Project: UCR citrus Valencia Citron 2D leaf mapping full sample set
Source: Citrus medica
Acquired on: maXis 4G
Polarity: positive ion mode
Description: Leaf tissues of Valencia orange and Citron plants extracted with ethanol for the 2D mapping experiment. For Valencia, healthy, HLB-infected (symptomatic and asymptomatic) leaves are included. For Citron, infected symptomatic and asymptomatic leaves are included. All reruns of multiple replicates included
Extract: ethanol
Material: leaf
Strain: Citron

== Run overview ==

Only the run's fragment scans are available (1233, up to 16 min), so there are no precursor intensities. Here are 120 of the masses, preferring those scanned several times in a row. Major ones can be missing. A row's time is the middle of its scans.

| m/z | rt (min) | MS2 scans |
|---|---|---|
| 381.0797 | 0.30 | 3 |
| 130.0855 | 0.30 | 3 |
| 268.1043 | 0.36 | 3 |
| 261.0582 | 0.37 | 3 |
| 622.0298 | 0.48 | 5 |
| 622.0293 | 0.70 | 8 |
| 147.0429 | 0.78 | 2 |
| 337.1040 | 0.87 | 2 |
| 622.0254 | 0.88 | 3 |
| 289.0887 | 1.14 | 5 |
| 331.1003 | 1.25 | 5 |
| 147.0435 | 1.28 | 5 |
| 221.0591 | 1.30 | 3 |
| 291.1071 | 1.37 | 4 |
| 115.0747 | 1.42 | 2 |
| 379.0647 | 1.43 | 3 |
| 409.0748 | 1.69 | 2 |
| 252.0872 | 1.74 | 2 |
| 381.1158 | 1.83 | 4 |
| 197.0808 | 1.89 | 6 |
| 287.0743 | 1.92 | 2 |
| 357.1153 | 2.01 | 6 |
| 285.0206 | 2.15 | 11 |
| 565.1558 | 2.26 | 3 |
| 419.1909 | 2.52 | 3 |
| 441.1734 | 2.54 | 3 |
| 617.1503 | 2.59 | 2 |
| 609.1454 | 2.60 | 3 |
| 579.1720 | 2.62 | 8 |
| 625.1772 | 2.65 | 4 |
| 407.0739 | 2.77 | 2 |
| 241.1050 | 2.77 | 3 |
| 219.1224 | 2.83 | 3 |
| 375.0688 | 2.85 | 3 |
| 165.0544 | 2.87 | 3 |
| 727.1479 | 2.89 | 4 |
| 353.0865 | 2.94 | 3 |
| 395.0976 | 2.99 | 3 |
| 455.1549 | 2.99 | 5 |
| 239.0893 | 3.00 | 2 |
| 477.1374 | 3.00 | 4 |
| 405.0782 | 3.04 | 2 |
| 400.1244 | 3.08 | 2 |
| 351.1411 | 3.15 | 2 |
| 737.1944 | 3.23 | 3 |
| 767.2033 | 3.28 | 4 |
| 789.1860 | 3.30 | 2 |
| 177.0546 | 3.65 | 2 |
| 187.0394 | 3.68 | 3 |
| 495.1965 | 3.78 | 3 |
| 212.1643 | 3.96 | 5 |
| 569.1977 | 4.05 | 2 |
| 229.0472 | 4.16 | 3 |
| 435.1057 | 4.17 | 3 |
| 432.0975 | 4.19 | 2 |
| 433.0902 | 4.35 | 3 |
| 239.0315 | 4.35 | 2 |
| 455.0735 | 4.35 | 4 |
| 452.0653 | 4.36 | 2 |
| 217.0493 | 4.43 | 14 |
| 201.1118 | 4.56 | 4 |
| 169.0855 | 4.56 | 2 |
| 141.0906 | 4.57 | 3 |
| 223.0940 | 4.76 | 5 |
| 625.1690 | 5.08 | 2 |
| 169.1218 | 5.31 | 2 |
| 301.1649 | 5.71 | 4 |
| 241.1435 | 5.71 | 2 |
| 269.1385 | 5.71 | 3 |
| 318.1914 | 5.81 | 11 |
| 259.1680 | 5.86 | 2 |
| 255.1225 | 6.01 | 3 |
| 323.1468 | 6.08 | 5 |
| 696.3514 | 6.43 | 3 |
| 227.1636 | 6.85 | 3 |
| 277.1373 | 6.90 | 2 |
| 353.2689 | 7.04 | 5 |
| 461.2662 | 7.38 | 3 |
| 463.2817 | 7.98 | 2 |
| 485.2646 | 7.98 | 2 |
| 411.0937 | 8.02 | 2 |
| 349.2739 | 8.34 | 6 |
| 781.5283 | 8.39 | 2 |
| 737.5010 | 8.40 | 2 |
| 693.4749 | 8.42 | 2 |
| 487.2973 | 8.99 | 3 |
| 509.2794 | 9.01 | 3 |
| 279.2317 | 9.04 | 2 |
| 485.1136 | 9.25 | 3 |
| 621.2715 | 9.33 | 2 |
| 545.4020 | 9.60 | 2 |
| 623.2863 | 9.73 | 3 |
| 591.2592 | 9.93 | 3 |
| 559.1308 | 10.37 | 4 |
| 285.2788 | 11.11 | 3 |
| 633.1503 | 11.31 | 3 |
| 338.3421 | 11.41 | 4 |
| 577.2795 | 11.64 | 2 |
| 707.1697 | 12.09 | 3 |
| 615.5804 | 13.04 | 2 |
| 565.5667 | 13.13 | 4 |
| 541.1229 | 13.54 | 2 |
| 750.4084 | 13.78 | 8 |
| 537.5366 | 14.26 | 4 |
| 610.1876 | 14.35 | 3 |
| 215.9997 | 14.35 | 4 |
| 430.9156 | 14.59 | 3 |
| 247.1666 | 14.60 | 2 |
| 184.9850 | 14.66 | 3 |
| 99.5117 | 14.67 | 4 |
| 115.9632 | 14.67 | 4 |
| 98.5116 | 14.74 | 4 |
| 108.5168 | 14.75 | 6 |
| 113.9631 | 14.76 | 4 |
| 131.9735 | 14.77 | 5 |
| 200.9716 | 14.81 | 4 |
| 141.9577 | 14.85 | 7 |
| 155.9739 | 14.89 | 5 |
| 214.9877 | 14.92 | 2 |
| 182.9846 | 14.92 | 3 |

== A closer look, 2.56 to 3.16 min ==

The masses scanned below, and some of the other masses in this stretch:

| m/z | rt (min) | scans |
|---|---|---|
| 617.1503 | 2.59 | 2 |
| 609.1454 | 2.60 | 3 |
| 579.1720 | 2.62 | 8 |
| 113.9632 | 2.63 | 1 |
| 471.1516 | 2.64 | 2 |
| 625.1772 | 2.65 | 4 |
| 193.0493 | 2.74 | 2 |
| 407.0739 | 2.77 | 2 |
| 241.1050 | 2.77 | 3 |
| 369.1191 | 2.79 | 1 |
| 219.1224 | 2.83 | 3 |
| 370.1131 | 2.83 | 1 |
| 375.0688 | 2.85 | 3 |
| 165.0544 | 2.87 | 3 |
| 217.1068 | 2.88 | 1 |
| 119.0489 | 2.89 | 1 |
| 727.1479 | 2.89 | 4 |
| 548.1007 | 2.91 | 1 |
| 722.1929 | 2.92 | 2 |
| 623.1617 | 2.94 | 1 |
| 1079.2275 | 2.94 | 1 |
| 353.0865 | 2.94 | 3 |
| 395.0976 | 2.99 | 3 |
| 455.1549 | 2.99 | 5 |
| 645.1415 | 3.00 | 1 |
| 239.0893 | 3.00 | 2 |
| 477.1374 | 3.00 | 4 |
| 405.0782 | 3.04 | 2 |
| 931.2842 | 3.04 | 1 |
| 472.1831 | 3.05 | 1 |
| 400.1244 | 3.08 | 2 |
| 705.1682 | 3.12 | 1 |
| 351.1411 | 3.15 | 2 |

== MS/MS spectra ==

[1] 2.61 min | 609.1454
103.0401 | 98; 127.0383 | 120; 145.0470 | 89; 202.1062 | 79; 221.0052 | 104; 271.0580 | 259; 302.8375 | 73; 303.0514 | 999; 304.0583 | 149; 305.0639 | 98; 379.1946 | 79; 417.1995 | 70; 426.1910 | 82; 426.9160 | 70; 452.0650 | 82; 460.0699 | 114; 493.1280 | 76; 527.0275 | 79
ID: Assigned ions: 303.0514 C15H11O7+, 271.0580 C15H11O5+. Composition C27H29O16+; not identified further. Estimated probability 0.95. Likely class: Flavonoids.
Chance of each structure for C27H28O16 [M+H]+: CC(O)(CC(=O)O)CC(=O)OCC1OC(Oc2c(-c3ccc(O)c(O)c3)oc3cc(O)cc(O)c3c2=O)C(O)C(O)C1O (0.21) | not listed (0.79)

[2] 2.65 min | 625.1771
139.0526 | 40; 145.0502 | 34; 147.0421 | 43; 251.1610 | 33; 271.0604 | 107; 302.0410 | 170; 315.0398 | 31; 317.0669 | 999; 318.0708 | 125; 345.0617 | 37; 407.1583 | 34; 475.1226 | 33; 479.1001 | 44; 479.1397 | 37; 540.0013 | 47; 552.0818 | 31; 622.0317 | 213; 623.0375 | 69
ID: Peaks explained: 479.1001 C18H23O15+, 317.0669 C16H13O7+, 271.0604 C15H11O5+. Composition C28H33O16+; not identified further. Estimated probability 1.00. Likely class: Flavonoids.

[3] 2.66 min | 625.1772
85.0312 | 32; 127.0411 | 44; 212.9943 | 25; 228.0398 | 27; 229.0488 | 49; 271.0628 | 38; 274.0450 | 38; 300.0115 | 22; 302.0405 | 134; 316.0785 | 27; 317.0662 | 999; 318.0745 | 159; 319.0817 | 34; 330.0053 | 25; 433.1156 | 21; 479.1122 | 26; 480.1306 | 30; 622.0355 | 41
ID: Formula C28H32O16, ion [M+H]+. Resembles isorhamnetin-3-O-rutinoside (C1(COC2OC(C)C(O)C(O)C2O)OC(Oc2c(-c3ccc(O)c(OC)c3)oc3cc(O)cc(O)c3c2=O)C(O)C(O)C1O) but not peak for peak; possibly an isomer. Alternative with the same formula: Isorhamnetin 3-O-neohesperidoside (COc1cc(-c2oc3cc(O)cc(O)c3c(=O)c2OC2OC(CO)C(O)C(O)C2OC2OC(C)C(O)C(O)C2O)ccc1O). Belongs to Flavonoids.

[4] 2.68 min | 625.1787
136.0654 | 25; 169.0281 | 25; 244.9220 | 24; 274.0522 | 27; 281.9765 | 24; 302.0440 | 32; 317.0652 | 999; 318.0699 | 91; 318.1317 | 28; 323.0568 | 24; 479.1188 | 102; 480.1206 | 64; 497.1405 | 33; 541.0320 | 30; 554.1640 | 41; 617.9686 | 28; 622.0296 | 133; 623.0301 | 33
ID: Composition C28H33O16+; not identified further. Estimated probability 1.00. Likely class: Flavonoids.

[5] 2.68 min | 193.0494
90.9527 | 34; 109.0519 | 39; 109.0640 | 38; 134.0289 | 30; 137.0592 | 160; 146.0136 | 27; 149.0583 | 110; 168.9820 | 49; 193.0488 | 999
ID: Composition C10H9O4+; not identified further. Estimated probability 0.98.
Chance of each structure for C10H8O4 [M+H]+: 5,7-dihydroxy-4-methylcoumarin, Cc1cc(=O)oc2cc(O)cc(O)c12 (0.10) | 8-hydroxy-6-methoxychromen-2-one, COc1cc(O)c2oc(=O)ccc2c1 (0.06) | not listed (0.84)

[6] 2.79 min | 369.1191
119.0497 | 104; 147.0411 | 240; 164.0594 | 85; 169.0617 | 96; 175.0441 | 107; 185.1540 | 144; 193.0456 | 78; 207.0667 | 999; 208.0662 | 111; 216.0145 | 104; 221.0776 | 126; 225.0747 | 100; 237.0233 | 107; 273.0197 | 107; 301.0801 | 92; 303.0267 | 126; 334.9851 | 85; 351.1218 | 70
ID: Likely formula C17H20O9 ([M+H]+, ion C17H21O9+).

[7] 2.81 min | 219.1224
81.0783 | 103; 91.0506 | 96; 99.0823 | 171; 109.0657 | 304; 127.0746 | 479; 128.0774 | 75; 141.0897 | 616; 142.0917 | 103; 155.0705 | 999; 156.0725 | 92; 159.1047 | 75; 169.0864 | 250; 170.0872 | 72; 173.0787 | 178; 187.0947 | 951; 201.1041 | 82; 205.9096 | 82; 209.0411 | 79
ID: Likely formula C10H18O5 ([M+H]+, ion C10H19O5+). Estimated probability 0.96.

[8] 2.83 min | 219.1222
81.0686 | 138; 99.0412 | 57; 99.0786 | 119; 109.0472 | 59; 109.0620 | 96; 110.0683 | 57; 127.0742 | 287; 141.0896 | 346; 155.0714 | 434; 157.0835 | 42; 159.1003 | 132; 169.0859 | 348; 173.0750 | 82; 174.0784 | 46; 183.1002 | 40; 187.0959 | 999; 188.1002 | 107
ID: Fragments: 187.0959 C9H15O4+, 169.0859 C9H13O3+, 141.0896 C8H13O2+, 127.0742 C7H11O2+. Likely formula C10H18O5 ([M+H]+, ion C10H19O5+). Estimated probability 0.96.

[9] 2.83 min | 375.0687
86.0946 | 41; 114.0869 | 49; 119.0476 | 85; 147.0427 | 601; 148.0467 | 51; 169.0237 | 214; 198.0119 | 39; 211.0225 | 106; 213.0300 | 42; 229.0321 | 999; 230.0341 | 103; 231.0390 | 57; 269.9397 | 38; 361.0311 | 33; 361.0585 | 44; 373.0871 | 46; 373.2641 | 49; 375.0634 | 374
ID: Likely formula C16H16O9 ([M+Na]+, ion C16H16NaO9+). Estimated probability 0.97.
Chance of each structure for C16H16O9 [M+Na]+: COC(=O)C(CC(=O)O)C(OC(=O)C=Cc1ccc(O)cc1)C(=O)O (in silico) (0.10) | COC(=O)CC(C(=O)O)C(OC(=O)C=Cc1ccc(O)cc1)C(=O)O (0.09) | not listed (0.81)

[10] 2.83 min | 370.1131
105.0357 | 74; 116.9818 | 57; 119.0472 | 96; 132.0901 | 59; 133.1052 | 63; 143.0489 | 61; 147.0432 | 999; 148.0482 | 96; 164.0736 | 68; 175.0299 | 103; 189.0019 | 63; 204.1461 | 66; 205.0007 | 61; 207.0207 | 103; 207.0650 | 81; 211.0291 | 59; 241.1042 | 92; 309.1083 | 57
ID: Elutes with scan 9, and together they fit one molecule, C16H16O9, as [M+Na]+ there and [M+NH4]+ here. That would make the ion C16H20NO9+.

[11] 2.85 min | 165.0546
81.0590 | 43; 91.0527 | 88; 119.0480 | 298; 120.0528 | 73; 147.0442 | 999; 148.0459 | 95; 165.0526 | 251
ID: Composition C9H9O3+; not identified further. Estimated probability 1.00. Likely class: Cinnamic acids and derivatives.

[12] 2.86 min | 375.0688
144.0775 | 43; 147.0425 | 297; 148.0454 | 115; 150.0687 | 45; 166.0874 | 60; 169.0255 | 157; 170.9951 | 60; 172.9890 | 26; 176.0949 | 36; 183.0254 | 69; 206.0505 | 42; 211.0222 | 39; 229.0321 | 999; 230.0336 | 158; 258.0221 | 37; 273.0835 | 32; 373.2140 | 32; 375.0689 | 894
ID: Likely formula C16H16O9 ([M+Na]+, ion C16H16NaO9+). Estimated probability 0.96.
Chance of each structure for C16H16O9 [M+Na]+: COC(=O)C(CC(=O)O)C(OC(=O)C=Cc1ccc(O)cc1)C(=O)O (in silico) (0.10) | COC(=O)CC(C(=O)O)C(OC(=O)C=Cc1ccc(O)cc1)C(=O)O (0.09) | not listed (0.81)

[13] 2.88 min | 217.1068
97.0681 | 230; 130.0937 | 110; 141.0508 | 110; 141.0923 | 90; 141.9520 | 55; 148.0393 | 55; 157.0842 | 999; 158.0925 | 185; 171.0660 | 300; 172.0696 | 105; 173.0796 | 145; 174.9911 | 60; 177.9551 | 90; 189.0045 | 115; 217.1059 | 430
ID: Composition C10H17O5+; not identified further. Another ion of the same compound would help confirm this. Estimated probability 0.95.

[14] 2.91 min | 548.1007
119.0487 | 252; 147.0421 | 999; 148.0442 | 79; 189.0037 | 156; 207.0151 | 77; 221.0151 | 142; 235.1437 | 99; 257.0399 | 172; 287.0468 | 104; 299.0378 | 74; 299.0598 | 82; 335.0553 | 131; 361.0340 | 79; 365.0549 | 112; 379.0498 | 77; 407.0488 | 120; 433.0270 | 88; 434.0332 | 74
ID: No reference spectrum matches. Tentative formulas, best first: C22H23NNaO14+ 0.13.

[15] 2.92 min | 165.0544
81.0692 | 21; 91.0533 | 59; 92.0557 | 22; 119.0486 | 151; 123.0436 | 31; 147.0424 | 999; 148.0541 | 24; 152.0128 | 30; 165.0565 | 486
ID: Assigned product ions: 147.0424 C9H7O2+, 119.0486 C8H7O+, 91.0533 C7H7+. Composition C9H9O3+; not identified further. Estimated probability 1.00. Likely class: Cinnamic acids and derivatives.

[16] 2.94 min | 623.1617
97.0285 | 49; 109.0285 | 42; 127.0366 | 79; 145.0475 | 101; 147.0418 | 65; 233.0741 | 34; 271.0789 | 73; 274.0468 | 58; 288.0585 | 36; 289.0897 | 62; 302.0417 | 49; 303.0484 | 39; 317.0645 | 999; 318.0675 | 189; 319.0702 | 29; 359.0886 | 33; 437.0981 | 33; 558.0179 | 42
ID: [M+H]+ of C28H30O16; a weak lead is COc1cc(-c2oc3cc(O)cc(O)c3c(=O)c2OC2OC(COC(=O)CC(C)(O)CC(=O)O)C(O)C(O)C2O)ccc1O or something close to it. Estimated probability 0.52.

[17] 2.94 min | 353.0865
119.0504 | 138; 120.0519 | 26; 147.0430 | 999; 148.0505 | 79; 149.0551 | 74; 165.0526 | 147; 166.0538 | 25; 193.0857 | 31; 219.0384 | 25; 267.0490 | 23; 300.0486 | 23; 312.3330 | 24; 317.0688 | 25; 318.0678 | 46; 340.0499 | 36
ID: Likely formula C16H16O9 ([M+H]+, ion C16H17O9+). Another ion of the same compound would help confirm this. Estimated probability 0.90.

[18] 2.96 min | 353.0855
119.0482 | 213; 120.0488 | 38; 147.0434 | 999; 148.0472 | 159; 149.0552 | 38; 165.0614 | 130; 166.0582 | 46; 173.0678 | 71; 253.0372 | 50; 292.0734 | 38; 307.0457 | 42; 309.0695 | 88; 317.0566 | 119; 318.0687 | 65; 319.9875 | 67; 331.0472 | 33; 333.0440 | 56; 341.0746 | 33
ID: Likely formula C16H16O9 ([M+H]+, ion C16H17O9+). Another ion of the same compound would help confirm this. Estimated probability 0.90.

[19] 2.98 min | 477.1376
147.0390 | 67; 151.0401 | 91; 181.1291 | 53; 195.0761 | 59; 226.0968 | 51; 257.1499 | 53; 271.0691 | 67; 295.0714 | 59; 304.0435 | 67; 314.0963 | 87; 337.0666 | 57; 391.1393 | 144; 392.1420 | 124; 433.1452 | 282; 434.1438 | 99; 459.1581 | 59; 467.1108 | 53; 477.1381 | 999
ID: Likely formula C21H26O11 ([M+Na]+, ion C21H26NaO11+). Estimated probability 0.91. Likely class: Cinnamic acids and derivatives. Another ion of the same compound would help confirm this.

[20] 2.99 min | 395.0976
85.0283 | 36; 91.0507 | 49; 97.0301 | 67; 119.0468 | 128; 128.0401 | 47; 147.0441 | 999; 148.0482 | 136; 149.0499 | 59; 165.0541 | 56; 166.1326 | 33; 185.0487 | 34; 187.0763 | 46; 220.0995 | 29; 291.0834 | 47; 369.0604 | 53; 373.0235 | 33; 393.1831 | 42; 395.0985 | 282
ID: Composition C18H19O10+; not identified further. May be an in-source fragment. Estimated probability 0.90.

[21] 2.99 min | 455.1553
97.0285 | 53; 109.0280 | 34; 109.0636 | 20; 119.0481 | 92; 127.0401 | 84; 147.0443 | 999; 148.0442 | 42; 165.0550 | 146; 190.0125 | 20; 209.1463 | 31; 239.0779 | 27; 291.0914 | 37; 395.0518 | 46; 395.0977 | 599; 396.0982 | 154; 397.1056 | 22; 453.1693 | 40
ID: Comes out with scan 19, and the two masses fit one molecule, C21H26O11, as [M+Na]+ there and [M+H]+ here. The ion is then C21H27O11+.

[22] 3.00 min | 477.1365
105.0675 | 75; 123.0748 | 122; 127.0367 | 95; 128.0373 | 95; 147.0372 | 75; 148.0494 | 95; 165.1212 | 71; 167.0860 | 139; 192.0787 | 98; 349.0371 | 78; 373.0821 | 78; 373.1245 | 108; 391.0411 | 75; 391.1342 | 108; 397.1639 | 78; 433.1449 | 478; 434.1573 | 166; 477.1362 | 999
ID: Likely formula C21H26O11 ([M+Na]+, ion C21H26NaO11+). Estimated probability 0.91. Likely class: Cinnamic acids and derivatives. Another ion of the same compound would help confirm this.

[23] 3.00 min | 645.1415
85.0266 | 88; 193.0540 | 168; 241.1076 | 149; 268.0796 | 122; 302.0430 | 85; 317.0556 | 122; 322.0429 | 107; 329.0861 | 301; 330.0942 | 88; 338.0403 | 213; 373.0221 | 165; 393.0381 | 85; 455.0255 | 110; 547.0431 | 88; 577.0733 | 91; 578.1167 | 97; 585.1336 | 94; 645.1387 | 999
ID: Elutes with scan 16, and together they fit one molecule, C28H30O16, as [M+H]+ there and [M+Na]+ here. So this ion is probably C28H30NaO16+.

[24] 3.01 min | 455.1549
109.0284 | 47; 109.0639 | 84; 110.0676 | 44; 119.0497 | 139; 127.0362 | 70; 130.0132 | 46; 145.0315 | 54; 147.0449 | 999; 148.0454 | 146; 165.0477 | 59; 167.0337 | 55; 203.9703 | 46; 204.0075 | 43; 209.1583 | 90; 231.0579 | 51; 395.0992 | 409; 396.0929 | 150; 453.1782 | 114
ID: Elutes with scan 19, and together they fit one molecule, C21H26O11, as [M+Na]+ there and [M+H]+ here. That would make the ion C21H27O11+.

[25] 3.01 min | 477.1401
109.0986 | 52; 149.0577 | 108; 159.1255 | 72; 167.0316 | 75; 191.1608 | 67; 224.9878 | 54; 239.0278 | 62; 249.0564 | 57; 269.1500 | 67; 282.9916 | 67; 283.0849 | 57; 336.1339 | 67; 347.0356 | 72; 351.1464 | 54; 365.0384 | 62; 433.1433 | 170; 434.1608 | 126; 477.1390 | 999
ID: Ion formula probably C21H26NaO11+. Another ion of the same compound would help confirm this. Estimated probability 0.73.

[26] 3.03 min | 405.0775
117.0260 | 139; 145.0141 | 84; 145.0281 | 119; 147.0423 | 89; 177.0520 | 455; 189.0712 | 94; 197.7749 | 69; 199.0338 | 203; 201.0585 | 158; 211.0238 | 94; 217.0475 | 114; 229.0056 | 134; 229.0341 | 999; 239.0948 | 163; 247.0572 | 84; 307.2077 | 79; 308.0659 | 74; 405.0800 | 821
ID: Likely formula C17H18O10 ([M+Na]+, ion C17H18NaO10+). Estimated probability 0.74.

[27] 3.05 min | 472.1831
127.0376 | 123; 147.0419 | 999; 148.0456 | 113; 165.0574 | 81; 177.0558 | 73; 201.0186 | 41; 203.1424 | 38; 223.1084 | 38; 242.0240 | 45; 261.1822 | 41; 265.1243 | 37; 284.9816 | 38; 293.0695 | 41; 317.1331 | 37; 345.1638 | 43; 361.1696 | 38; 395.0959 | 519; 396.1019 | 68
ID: Appears at about the same time as scan 19, and the two masses fit one molecule, C21H26O11, as [M+Na]+ there and [M+NH4]+ here. The ion is then C21H30NO11+.

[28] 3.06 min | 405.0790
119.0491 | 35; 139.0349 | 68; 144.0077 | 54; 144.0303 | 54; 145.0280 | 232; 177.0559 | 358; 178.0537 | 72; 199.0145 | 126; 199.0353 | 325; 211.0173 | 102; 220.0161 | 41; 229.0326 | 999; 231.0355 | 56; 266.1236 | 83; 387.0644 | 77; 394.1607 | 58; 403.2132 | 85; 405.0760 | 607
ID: Assigned product ions: 387.0644 C17H16NaO9+, 199.0353 C10H8NaO3+, 145.0280 C9H5O2+, 139.0349 C5H8NaO3+. Likely formula C17H18O10 ([M+Na]+, ion C17H18NaO10+). Estimated probability 0.95.
Chance of each structure for C17H18O10 [M+Na]+: COC(=O)C(O)C1OC(=O)C(O)C1OC(=O)C=Cc1ccc(O)c(OC)c1 (0.21) | COC(=O)C(CC(=O)O)C(OC(=O)C=Cc1ccc(O)c(OC)c1)C(=O)O (in silico) (0.09) | COC(=O)C(OC(=O)C=Cc1ccc(O)c(OC)c1)C(CC(=O)O)C(=O)O (in silico) (0.03) | not listed (0.67)

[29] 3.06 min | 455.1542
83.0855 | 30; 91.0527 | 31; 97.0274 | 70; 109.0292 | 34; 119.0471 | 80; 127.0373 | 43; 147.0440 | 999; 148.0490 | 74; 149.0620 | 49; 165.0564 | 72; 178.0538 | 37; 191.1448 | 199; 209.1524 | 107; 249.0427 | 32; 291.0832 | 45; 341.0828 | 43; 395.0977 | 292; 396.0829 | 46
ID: Comes out with scan 19, and together they fit one molecule, C21H26O11, as [M+Na]+ there and [M+H]+ here. So this ion is probably C21H27O11+.

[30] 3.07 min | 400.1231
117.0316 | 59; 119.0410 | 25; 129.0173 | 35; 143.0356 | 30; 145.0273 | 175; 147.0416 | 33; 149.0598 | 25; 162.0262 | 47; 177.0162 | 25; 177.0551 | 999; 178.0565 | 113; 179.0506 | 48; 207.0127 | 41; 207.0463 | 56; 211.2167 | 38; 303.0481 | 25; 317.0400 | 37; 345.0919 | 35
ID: Elutes with scan 26, and together they fit one molecule, C17H18O10, as [M+Na]+ there and [M+NH4]+ here. That would make the ion C17H22NO10+.

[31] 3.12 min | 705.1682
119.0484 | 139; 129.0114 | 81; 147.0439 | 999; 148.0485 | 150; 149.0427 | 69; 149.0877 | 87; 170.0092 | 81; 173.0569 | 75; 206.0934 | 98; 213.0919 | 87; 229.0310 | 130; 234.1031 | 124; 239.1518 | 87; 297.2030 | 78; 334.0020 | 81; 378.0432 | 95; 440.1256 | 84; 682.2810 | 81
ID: Ion C27H31F2N4O16+; neutral C27H30F2N4O16, RDBE 14; structure open.

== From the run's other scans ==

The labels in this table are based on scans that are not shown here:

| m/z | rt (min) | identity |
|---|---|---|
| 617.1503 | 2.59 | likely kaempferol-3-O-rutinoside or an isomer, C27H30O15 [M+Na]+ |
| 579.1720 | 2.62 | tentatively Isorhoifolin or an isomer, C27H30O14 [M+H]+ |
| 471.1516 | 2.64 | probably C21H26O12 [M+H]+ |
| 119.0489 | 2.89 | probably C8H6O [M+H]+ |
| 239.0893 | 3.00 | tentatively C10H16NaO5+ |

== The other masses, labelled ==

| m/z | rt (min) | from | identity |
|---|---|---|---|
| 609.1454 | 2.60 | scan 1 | C27H29O16+ |
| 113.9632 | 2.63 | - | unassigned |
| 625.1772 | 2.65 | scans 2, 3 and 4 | tentatively isorhamnetin-3-O-rutinoside or an isomer, C28H32O16 [M+H]+ |
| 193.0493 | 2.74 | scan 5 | C10H9O4+ |
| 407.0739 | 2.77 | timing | probably [M+K]+ of the molecule that gives 369.1191 (C17H20O9) |
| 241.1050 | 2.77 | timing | probably [M+Na]+ of the molecule that gives 219.1224 (C10H18O5) |
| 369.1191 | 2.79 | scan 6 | probably C17H20O9 [M+H]+ |
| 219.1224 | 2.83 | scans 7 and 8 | probably C10H18O5 [M+H]+ |
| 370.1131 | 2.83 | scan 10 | probably C16H16O9 [M+NH4]+ |
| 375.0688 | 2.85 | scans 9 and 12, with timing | probably [M+Na]+ of the molecule that gives 370.1131 (C16H16O9) |
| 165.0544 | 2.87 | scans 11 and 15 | C9H9O3+ |
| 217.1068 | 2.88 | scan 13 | probably C10H17O5+ |
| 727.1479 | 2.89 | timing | probably [2M+Na]+ of the molecule that gives 353.0865 (C16H16O9) |
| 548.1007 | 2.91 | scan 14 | unassigned |
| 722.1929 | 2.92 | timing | probably [2M+NH4]+ of the molecule that gives 353.0865 (C16H16O9) |
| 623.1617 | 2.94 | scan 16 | tentatively COc1cc(-c2oc3cc(O)cc(O)c3c(=O)c2OC2OC(COC(=O)CC(C)(O)CC(=O)O)C(O)C(O)C2O)ccc1O or an isomer, C28H30O16 [M+H]+ |
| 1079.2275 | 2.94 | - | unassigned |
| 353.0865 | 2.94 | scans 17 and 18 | probably C16H16O9 [M+H]+ |
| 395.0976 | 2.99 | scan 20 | probably C18H19O10+ |
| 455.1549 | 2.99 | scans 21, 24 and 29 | probably C21H26O11 [M+H]+ |
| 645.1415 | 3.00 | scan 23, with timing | probably [M+Na]+ of the molecule that gives 623.1617 (C28H30O16) |
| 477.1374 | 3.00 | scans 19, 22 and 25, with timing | probably [M+Na]+ of the molecule that gives 455.1549 (C21H26O11) |
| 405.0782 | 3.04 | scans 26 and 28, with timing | probably [M+Na]+ of the molecule that gives 400.1244 (C17H18O10) |
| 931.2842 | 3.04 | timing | probably [2M+Na]+ of the molecule that gives 455.1549 (C21H26O11) |
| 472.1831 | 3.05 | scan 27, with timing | probably [M+NH4]+ of the molecule that gives 455.1549 (C21H26O11) |
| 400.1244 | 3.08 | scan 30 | probably C17H18O10 [M+NH4]+ |
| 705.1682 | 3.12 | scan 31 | C27H31F2N4O16+ |
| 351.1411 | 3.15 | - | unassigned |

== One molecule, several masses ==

- At 2.79 min, 2 masses probably come from one molecule, C17H20O9: 369.1191 [M+H]+ and 407.0739 [M+K]+.
- At 2.83 min, 2 masses probably come from one molecule, C10H18O5: 219.1224 [M+H]+ and 241.1050 [M+Na]+.
- At 2.83 min, 2 masses probably come from one molecule, C16H16O9: 370.1131 [M+NH4]+ and 375.0688 [M+Na]+.
- At 2.94 min, 2 masses probably come from one molecule, tentatively COc1cc(-c2oc3cc(O)cc(O)c3c(=O)c2OC2OC(COC(=O)CC(C)(O)CC(=O)O)C(O)C(O)C2O)ccc1O or an isomer (C28H30O16): 623.1617 [M+H]+ and 645.1415 [M+Na]+.
- At 2.94 min, 3 masses probably come from one molecule, C16H16O9: 353.0865 [M+H]+, 727.1479 [2M+Na]+ and 722.1929 [2M+NH4]+.
- At 2.99 min, 4 masses probably come from one molecule, C21H26O11: 455.1549 [M+H]+, 477.1374 [M+Na]+, 472.1831 [M+NH4]+ and 931.2842 [2M+Na]+.
- At 3.08 min, 2 masses probably come from one molecule, C17H18O10: 400.1244 [M+NH4]+ and 405.0782 [M+Na]+.